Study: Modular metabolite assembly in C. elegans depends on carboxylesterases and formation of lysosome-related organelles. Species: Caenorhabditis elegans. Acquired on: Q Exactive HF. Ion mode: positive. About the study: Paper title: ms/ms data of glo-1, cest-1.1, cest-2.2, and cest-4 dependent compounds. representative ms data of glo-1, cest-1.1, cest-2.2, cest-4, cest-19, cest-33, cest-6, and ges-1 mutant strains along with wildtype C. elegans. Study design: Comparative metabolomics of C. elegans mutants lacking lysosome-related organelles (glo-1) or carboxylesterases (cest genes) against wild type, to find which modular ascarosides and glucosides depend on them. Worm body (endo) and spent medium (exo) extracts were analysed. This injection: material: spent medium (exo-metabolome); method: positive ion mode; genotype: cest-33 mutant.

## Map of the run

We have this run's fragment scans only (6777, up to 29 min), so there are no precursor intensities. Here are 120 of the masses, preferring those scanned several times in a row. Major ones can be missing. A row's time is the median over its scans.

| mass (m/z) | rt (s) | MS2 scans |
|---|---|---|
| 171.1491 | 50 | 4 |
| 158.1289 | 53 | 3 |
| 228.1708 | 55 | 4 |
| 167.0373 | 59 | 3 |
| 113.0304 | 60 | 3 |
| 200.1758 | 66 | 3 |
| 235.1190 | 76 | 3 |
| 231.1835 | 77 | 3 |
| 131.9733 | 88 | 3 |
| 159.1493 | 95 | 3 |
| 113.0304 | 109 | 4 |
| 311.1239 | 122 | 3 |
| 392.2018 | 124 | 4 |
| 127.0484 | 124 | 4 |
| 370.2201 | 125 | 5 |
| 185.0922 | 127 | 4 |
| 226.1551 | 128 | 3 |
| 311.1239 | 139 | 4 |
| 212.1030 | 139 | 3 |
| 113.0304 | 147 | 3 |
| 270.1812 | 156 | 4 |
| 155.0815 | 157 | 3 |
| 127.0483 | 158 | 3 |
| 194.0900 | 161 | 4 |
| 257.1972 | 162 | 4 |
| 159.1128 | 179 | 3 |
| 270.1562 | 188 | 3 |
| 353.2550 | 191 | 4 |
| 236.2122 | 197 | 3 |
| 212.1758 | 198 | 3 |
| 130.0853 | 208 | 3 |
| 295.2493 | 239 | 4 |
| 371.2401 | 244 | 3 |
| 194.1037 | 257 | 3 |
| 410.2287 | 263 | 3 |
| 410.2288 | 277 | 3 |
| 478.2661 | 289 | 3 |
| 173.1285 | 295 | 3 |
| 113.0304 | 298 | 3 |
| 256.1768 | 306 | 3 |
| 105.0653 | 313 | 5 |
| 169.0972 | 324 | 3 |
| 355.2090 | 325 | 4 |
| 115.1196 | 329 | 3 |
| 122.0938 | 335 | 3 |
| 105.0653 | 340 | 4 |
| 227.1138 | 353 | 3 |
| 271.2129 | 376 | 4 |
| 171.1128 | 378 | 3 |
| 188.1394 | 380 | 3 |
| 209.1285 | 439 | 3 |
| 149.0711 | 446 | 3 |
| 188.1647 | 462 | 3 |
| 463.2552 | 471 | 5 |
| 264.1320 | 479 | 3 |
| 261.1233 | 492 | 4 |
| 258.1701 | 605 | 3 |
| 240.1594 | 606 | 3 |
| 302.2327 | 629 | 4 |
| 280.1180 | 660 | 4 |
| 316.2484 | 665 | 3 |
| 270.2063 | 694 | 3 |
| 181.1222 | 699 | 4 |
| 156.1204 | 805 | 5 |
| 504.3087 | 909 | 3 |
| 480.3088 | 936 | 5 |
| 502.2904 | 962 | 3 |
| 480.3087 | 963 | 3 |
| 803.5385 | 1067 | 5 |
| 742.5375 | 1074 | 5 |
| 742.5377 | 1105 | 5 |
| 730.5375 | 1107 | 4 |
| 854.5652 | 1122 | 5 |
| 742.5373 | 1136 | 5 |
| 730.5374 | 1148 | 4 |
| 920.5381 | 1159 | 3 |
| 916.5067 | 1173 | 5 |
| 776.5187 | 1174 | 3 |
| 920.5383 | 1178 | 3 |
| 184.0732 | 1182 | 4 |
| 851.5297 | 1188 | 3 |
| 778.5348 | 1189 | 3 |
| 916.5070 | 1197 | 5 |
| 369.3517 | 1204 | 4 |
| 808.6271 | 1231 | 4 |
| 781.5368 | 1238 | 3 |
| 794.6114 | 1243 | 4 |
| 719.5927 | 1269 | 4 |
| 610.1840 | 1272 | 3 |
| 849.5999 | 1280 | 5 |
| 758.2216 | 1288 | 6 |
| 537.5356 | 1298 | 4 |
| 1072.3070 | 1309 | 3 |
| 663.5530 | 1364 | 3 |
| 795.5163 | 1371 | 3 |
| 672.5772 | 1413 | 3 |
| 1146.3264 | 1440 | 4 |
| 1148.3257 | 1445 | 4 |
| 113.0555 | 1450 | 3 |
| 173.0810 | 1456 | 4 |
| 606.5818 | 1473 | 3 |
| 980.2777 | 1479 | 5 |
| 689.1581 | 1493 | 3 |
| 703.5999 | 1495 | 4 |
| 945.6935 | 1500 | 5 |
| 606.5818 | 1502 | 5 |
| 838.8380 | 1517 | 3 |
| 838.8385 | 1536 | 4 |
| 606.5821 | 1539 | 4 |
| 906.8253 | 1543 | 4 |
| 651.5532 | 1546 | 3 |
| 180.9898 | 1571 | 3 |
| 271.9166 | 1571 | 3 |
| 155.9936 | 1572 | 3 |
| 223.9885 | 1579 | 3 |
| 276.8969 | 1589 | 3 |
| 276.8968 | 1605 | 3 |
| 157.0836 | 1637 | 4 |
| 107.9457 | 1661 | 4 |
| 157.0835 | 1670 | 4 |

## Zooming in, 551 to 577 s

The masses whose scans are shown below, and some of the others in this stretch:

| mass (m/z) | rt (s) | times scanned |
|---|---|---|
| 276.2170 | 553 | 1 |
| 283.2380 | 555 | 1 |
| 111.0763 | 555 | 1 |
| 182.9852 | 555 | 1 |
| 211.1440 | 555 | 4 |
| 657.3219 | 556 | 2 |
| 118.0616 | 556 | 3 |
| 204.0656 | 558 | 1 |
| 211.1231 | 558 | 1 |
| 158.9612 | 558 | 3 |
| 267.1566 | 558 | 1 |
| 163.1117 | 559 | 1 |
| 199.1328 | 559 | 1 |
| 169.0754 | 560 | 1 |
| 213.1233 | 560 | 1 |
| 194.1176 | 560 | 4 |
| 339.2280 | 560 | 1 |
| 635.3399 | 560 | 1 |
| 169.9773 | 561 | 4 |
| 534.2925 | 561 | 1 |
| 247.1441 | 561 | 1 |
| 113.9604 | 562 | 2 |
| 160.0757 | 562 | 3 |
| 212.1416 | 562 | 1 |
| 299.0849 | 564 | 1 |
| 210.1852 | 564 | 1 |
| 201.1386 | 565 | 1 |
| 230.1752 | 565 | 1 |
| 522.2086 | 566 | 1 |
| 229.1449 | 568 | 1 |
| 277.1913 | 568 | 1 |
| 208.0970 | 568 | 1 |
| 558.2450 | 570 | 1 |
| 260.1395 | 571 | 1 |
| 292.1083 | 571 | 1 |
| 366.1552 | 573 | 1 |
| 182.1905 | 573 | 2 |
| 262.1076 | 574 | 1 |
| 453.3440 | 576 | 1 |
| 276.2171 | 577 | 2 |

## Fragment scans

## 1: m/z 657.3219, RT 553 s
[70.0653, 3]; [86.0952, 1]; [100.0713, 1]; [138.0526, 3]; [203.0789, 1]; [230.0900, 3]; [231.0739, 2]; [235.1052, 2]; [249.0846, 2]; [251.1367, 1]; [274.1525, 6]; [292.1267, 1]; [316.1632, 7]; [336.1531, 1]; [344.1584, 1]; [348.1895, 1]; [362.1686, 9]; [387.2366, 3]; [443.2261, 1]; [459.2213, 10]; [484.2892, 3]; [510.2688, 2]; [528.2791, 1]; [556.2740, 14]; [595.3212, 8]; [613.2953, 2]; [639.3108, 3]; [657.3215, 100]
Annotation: Likely formula C30H46N6O9 ([M+Na]+, ion C30H46N6NaO9+). Class: Polypeptides.
Candidates for C30H46N6O9 [M+Na]+, with the chance of each: CC(C)CC(NC(=O)C1CCCN1C(=O)C1CCC(=O)N1)C(=O)N1CCCC1C(=O)N1CCCC1C(=O)NC(C(=O)O)C(C)O (in silico), p=0.13 | CCC(C)C(NC(=O)C1CCCN1C(=O)C1CCC(=O)N1)C(=O)N1CCCC1C(=O)N1CCCC1C(=O)NC(C(=O)O)C(C)O (in silico), p=0.07 | something else, p=0.80
Fragment ions: 70.0653 C4H8N+ | 86.0952 C5H12N+ | 138.0526 C5H9NNaO2+ | 203.0789 C9H12N2NaO2+ | 231.0739 C10H12N2NaO3+ | 235.1052 C10H16N2NaO3+ | 344.1584 C18H22N3O4+ | 459.2213 C23H31N4O6+ | 528.2791 C27H38N5O6+ | 556.2740 C28H38N5O7+ | 639.3108 C30H44N6NaO8+ loss of H2O | 657.3215 C30H46N6NaO9+ precursor

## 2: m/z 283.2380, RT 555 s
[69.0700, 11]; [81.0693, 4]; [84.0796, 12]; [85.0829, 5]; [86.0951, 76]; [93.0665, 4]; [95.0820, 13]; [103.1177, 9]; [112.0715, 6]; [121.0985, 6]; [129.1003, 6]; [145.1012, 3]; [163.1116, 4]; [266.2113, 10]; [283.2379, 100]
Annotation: Neutral losses: NH3 to 266.2113. Small ions: 81.0693 C6H9+, 69.0700 C5H9+. No confident formula. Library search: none.

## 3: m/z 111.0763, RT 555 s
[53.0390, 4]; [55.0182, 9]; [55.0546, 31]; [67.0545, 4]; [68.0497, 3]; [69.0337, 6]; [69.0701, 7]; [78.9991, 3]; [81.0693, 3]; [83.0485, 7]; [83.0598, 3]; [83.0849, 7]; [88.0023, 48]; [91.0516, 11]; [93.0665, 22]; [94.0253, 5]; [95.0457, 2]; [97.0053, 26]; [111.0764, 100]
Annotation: Neutral losses: H2O to 93.0665. No confident formula. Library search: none.

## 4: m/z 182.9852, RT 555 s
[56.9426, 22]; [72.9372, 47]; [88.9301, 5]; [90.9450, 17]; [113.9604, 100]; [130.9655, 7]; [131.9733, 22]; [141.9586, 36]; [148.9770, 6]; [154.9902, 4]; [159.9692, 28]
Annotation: Likely inorganic or metal-containing ion.

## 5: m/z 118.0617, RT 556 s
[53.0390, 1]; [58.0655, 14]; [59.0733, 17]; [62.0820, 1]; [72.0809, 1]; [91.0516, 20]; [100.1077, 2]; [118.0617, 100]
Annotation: Neutral losses: HCN to 91.0516. No confident formula. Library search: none.

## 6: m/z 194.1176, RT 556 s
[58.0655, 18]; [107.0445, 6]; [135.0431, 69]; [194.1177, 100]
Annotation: Tentatively (4-carboxyphenyl)methyl-trimethylazanium, C[N+](C)(C)Cc1ccc(C(=O)O)cc1 (C11H16NO2, [M]+).
Candidates for C11H16NO2 [M]+, with the chance of each: (4-carboxyphenyl)methyl-trimethylazanium, C[N+](C)(C)Cc1ccc(C(=O)O)cc1, p=0.58 | (3-carboxyphenyl)methyl-trimethylazanium, C[N+](C)(C)Cc1cccc(C(=O)O)c1, p=0.06 | something else, p=0.36
Fragment ions: 58.0655 C3H8N+ | 135.0431 C8H7O2+ loss of C3H9N | 194.1177 C11H16NO2+ precursor

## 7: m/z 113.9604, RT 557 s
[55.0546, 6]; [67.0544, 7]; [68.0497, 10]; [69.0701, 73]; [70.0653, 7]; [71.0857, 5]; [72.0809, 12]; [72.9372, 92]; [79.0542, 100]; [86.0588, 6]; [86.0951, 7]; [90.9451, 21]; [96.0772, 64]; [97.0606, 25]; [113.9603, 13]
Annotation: No confident formula. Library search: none.

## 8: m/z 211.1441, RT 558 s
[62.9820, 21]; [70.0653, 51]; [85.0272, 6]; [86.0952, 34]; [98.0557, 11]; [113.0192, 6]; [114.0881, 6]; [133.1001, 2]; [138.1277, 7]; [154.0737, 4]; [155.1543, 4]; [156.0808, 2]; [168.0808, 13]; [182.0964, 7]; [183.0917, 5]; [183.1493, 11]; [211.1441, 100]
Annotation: Tentatively Cyclo(proline-leucine), CC(C)CC1NC(=O)C2CCCN2C1=O or a related isomer (C11H18N2O2, [M+H]+). Class: Carboxylic acids and derivatives.
Fragment ions: 70.0653 C4H8N+ | 85.0272 C4H5O2+ | 86.0952 C5H12N+ | 133.1001 C10H13+ loss of CH6N2O2 | 138.1277 C9H16N+ loss of C2H3NO2 | 155.1543 C9H19N2+ loss of C2O2 | 183.1493 C10H19N2O+ loss of CO | 211.1441 C11H19N2O2+ precursor

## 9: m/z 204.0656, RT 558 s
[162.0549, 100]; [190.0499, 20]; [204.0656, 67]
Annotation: Likely formula C11H9NO3 ([M+H]+, ion C11H10NO3+).
Candidates for C11H9NO3 [M+H]+, with the chance of each: methyl 4-oxo-1H-quinoline-2-carboxylate, COC(=O)c1cc(=O)c2ccccc2[nH]1, p=0.17 | something else, p=0.83
Fragment ions: 162.0549 C9H8NO2+ loss of C2H2O | 190.0499 C10H8NO3+ loss of CH2 | 204.0656 C11H10NO3+ precursor

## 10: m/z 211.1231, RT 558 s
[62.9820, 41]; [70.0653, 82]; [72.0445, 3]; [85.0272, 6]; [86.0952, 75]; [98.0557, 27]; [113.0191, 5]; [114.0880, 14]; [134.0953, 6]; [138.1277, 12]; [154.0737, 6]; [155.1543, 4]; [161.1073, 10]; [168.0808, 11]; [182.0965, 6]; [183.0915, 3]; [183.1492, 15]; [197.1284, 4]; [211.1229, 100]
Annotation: Likely formula C14H14N2 ([M+H]+, ion C14H15N2+).

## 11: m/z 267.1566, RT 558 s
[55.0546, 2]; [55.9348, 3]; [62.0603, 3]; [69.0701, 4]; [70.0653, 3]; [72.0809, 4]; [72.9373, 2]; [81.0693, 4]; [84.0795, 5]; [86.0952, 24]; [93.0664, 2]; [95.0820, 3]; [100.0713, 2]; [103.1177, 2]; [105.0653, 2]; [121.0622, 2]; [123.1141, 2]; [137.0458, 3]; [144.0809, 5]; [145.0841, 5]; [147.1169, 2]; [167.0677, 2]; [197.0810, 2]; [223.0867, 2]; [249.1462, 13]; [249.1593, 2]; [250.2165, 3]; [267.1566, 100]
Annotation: Neutral losses: H2O to 249.1462. Small ions: 105.0653 C3H9N2O2+, 81.0693 C6H9+, 72.0809 C4H10N+, 70.0653 C4H8N+, 69.0701 C5H9+. No confident formula. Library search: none.

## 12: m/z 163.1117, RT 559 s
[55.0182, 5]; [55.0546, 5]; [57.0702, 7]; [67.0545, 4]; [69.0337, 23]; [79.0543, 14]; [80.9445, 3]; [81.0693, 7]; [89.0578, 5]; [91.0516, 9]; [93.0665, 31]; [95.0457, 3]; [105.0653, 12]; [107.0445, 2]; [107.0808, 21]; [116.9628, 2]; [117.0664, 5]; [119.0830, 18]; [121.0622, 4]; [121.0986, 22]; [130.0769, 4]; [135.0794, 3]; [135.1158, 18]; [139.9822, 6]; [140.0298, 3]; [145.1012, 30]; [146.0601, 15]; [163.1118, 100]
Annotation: Composition C11H15O+; not identified further. This scan alone may not settle the call.

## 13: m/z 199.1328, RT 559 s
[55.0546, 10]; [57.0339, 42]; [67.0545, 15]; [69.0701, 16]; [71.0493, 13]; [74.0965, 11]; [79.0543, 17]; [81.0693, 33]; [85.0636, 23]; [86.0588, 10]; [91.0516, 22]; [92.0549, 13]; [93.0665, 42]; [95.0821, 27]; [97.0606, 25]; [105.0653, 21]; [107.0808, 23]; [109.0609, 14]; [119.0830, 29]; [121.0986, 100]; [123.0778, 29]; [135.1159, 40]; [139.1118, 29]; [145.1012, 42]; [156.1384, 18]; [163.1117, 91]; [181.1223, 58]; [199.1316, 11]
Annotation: Composition C11H19O3+; not identified further. This ion alone may not settle the call.
Fragment ions: 55.0546 C4H7+ | 57.0339 C3H5O+ | 67.0545 C5H7+ | 69.0701 C5H9+ | 71.0493 C4H7O+ | 79.0543 C6H7+ | 81.0693 C6H9+ | 85.0636 C5H9O+ | 135.1159 C10H15+ loss of CH2O2 + H2O | 139.1118 C9H15O+ loss of C2H4O2 | 145.1012 C11H13+ loss of 3 H2O | 163.1117 C11H15O+ loss of 2 H2O | 181.1223 C11H17O2+ loss of H2O | 199.1316 C11H19O3+ precursor

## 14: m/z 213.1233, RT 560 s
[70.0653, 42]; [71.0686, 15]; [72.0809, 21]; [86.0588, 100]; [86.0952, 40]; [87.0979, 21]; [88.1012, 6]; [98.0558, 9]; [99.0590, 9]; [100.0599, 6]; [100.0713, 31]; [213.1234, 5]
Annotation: Ion formula probably C10H17N2O3+.
Fragment ions: 70.0653 C4H8N+ | 72.0809 C4H10N+ | 86.0588 C4H8NO+ | 86.0952 C5H12N+ | 213.1234 C10H17N2O3+ precursor

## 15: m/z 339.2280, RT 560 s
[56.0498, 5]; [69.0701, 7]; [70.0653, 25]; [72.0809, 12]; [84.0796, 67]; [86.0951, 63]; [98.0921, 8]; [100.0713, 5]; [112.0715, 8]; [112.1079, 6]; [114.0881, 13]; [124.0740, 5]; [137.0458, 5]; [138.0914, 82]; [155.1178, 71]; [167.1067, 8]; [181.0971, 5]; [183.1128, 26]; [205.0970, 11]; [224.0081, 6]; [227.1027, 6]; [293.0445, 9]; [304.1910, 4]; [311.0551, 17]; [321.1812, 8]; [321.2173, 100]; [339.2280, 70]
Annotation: Composition C18H31N2O4+; not identified further.
Fragment ions: 56.0498 C3H6N+ | 69.0701 C5H9+ | 70.0653 C4H8N+ | 72.0809 C4H10N+ | 84.0796 C5H10N+ | 86.0951 C5H12N+ | 138.0914 C8H12NO+ | 155.1178 C8H15N2O+ | 167.1067 C10H15O2+ | 181.0971 C9H13N2O2+ | 183.1128 C9H15N2O2+ | 227.1027 C10H15N2O4+ | 339.2280 C18H31N2O4+ precursor

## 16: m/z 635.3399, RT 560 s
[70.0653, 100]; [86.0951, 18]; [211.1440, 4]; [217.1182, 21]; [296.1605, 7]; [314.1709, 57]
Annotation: Elutes with scan 1, and together they fit one molecule, C30H46N6O9, as [M+Na]+ there and [M+H]+ here. So this ion is probably C30H47N6O9+.
Candidates for C30H46N6O9 [M+H]+, with the chance of each: CC(C)CC(NC(=O)C1CCCN1C(=O)C1CCC(=O)N1)C(=O)N1CCCC1C(=O)N1CCCC1C(=O)NC(C(=O)O)C(C)O (in silico), p=0.12 | something else, p=0.88
Fragment ions: 70.0653 C4H8N+ | 86.0951 C5H12N+ | 211.1440 C11H19N2O2+

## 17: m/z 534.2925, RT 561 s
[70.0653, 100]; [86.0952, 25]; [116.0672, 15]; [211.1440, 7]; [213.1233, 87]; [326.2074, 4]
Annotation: Likely formula C26H39N5O7 ([M+H]+, ion C26H40N5O7+).
Fragment ions: 70.0653 C4H8N+ | 86.0952 C5H12N+ | 211.1440 C11H19N2O2+ | 213.1233 C10H17N2O3+

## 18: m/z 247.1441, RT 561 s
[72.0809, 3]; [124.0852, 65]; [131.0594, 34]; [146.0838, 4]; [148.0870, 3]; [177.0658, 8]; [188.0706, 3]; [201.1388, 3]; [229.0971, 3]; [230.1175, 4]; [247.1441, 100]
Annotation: Ion formula probably C14H19N2O2+.

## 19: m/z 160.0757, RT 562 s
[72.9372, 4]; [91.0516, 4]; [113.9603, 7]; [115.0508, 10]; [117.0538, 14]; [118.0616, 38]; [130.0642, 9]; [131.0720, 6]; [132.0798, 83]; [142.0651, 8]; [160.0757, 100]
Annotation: Composition C10H10NO+; not identified further. This ion alone may not settle the call.
Fragment ions: 130.0642 C9H8N+ loss of CH2O | 132.0798 C9H10N+ loss of CO | 142.0651 C10H8N+ loss of H2O | 160.0757 C10H10NO+ precursor

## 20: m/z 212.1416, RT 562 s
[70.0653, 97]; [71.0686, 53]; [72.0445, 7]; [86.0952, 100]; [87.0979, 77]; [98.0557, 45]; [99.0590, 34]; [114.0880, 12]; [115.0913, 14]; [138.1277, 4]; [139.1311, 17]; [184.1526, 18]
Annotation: Small ions: 70.0653 C4H8N+. Often a marker: 70.0653 (proline immonium); isomers are possible. No confident formula. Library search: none.

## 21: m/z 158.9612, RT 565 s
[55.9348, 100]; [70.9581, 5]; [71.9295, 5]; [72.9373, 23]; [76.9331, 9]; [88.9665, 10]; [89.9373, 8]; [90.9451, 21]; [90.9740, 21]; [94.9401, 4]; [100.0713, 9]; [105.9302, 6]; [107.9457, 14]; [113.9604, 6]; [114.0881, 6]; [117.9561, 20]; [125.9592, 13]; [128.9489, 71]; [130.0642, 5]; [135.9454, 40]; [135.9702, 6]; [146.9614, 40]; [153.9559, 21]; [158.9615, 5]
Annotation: Likely inorganic or metal-containing ion.

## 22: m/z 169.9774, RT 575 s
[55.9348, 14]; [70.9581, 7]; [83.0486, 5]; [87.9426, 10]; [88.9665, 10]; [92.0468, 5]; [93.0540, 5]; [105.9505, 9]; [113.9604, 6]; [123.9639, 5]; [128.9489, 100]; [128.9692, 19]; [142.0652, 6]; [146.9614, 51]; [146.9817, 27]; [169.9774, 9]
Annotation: Likely inorganic or metal-containing ion.

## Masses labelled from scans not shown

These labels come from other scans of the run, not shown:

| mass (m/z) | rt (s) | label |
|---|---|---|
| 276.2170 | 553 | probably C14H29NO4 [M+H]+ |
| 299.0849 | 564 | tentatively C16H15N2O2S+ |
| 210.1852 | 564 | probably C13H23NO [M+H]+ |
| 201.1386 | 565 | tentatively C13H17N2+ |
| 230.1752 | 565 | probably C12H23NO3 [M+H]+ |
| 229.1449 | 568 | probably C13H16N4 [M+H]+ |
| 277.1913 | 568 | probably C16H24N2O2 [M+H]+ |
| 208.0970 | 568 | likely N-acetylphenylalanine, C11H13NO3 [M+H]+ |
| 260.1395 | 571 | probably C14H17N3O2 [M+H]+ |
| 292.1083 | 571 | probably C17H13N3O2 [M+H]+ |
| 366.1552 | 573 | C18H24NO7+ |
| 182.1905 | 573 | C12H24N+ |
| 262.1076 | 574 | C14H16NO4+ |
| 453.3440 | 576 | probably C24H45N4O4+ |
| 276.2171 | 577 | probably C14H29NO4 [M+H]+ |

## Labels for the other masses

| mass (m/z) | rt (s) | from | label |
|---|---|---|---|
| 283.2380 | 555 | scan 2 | no label |
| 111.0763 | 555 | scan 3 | no label |
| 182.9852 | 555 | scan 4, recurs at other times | probably an inorganic or metal-containing ion (perhaps background, or a peak's tail) |
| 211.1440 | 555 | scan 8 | tentatively Cyclo(proline-leucine) or an isomer, C11H18N2O2 [M+H]+ |
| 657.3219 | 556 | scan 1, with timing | probably [M+Na]+ of the molecule that gives 635.3399 (C30H46N6O9) |
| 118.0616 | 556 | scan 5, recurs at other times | no label (perhaps background, or a peak's tail) |
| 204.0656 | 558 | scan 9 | probably C11H9NO3 [M+H]+ |
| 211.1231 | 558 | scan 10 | probably C14H14N2 [M+H]+ |
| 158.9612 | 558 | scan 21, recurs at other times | probably an inorganic or metal-containing ion (perhaps background, or a peak's tail) |
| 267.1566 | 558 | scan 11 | no label |
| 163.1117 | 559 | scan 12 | probably C11H15O+ |
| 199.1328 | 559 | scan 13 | probably C11H19O3+ |
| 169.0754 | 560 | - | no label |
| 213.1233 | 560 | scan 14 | tentatively C10H17N2O3+ |
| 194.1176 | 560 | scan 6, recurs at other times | tentatively (4-carboxyphenyl)methyl-trimethylazanium, C11H16NO2 [M]+, usually a lab contaminant (perhaps background, or a peak's tail) |
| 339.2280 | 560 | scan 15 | C18H31N2O4+ |
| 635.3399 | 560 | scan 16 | probably C30H46N6O9 [M+H]+ |
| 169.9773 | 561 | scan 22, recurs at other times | probably an inorganic or metal-containing ion (perhaps background, or a peak's tail) |
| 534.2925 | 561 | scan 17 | probably C26H39N5O7 [M+H]+ |
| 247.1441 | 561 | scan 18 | tentatively C14H19N2O2+ |
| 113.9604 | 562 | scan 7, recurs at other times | no label (perhaps background, or a peak's tail) |
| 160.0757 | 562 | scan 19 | probably C10H10NO+ |
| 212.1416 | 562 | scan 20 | no label |
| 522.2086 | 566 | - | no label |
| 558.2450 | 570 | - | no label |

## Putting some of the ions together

- At 560 s, 2 masses probably come from one molecule, C30H46N6O9: 635.3399 [M+H]+ and 657.3219 [M+Na]+.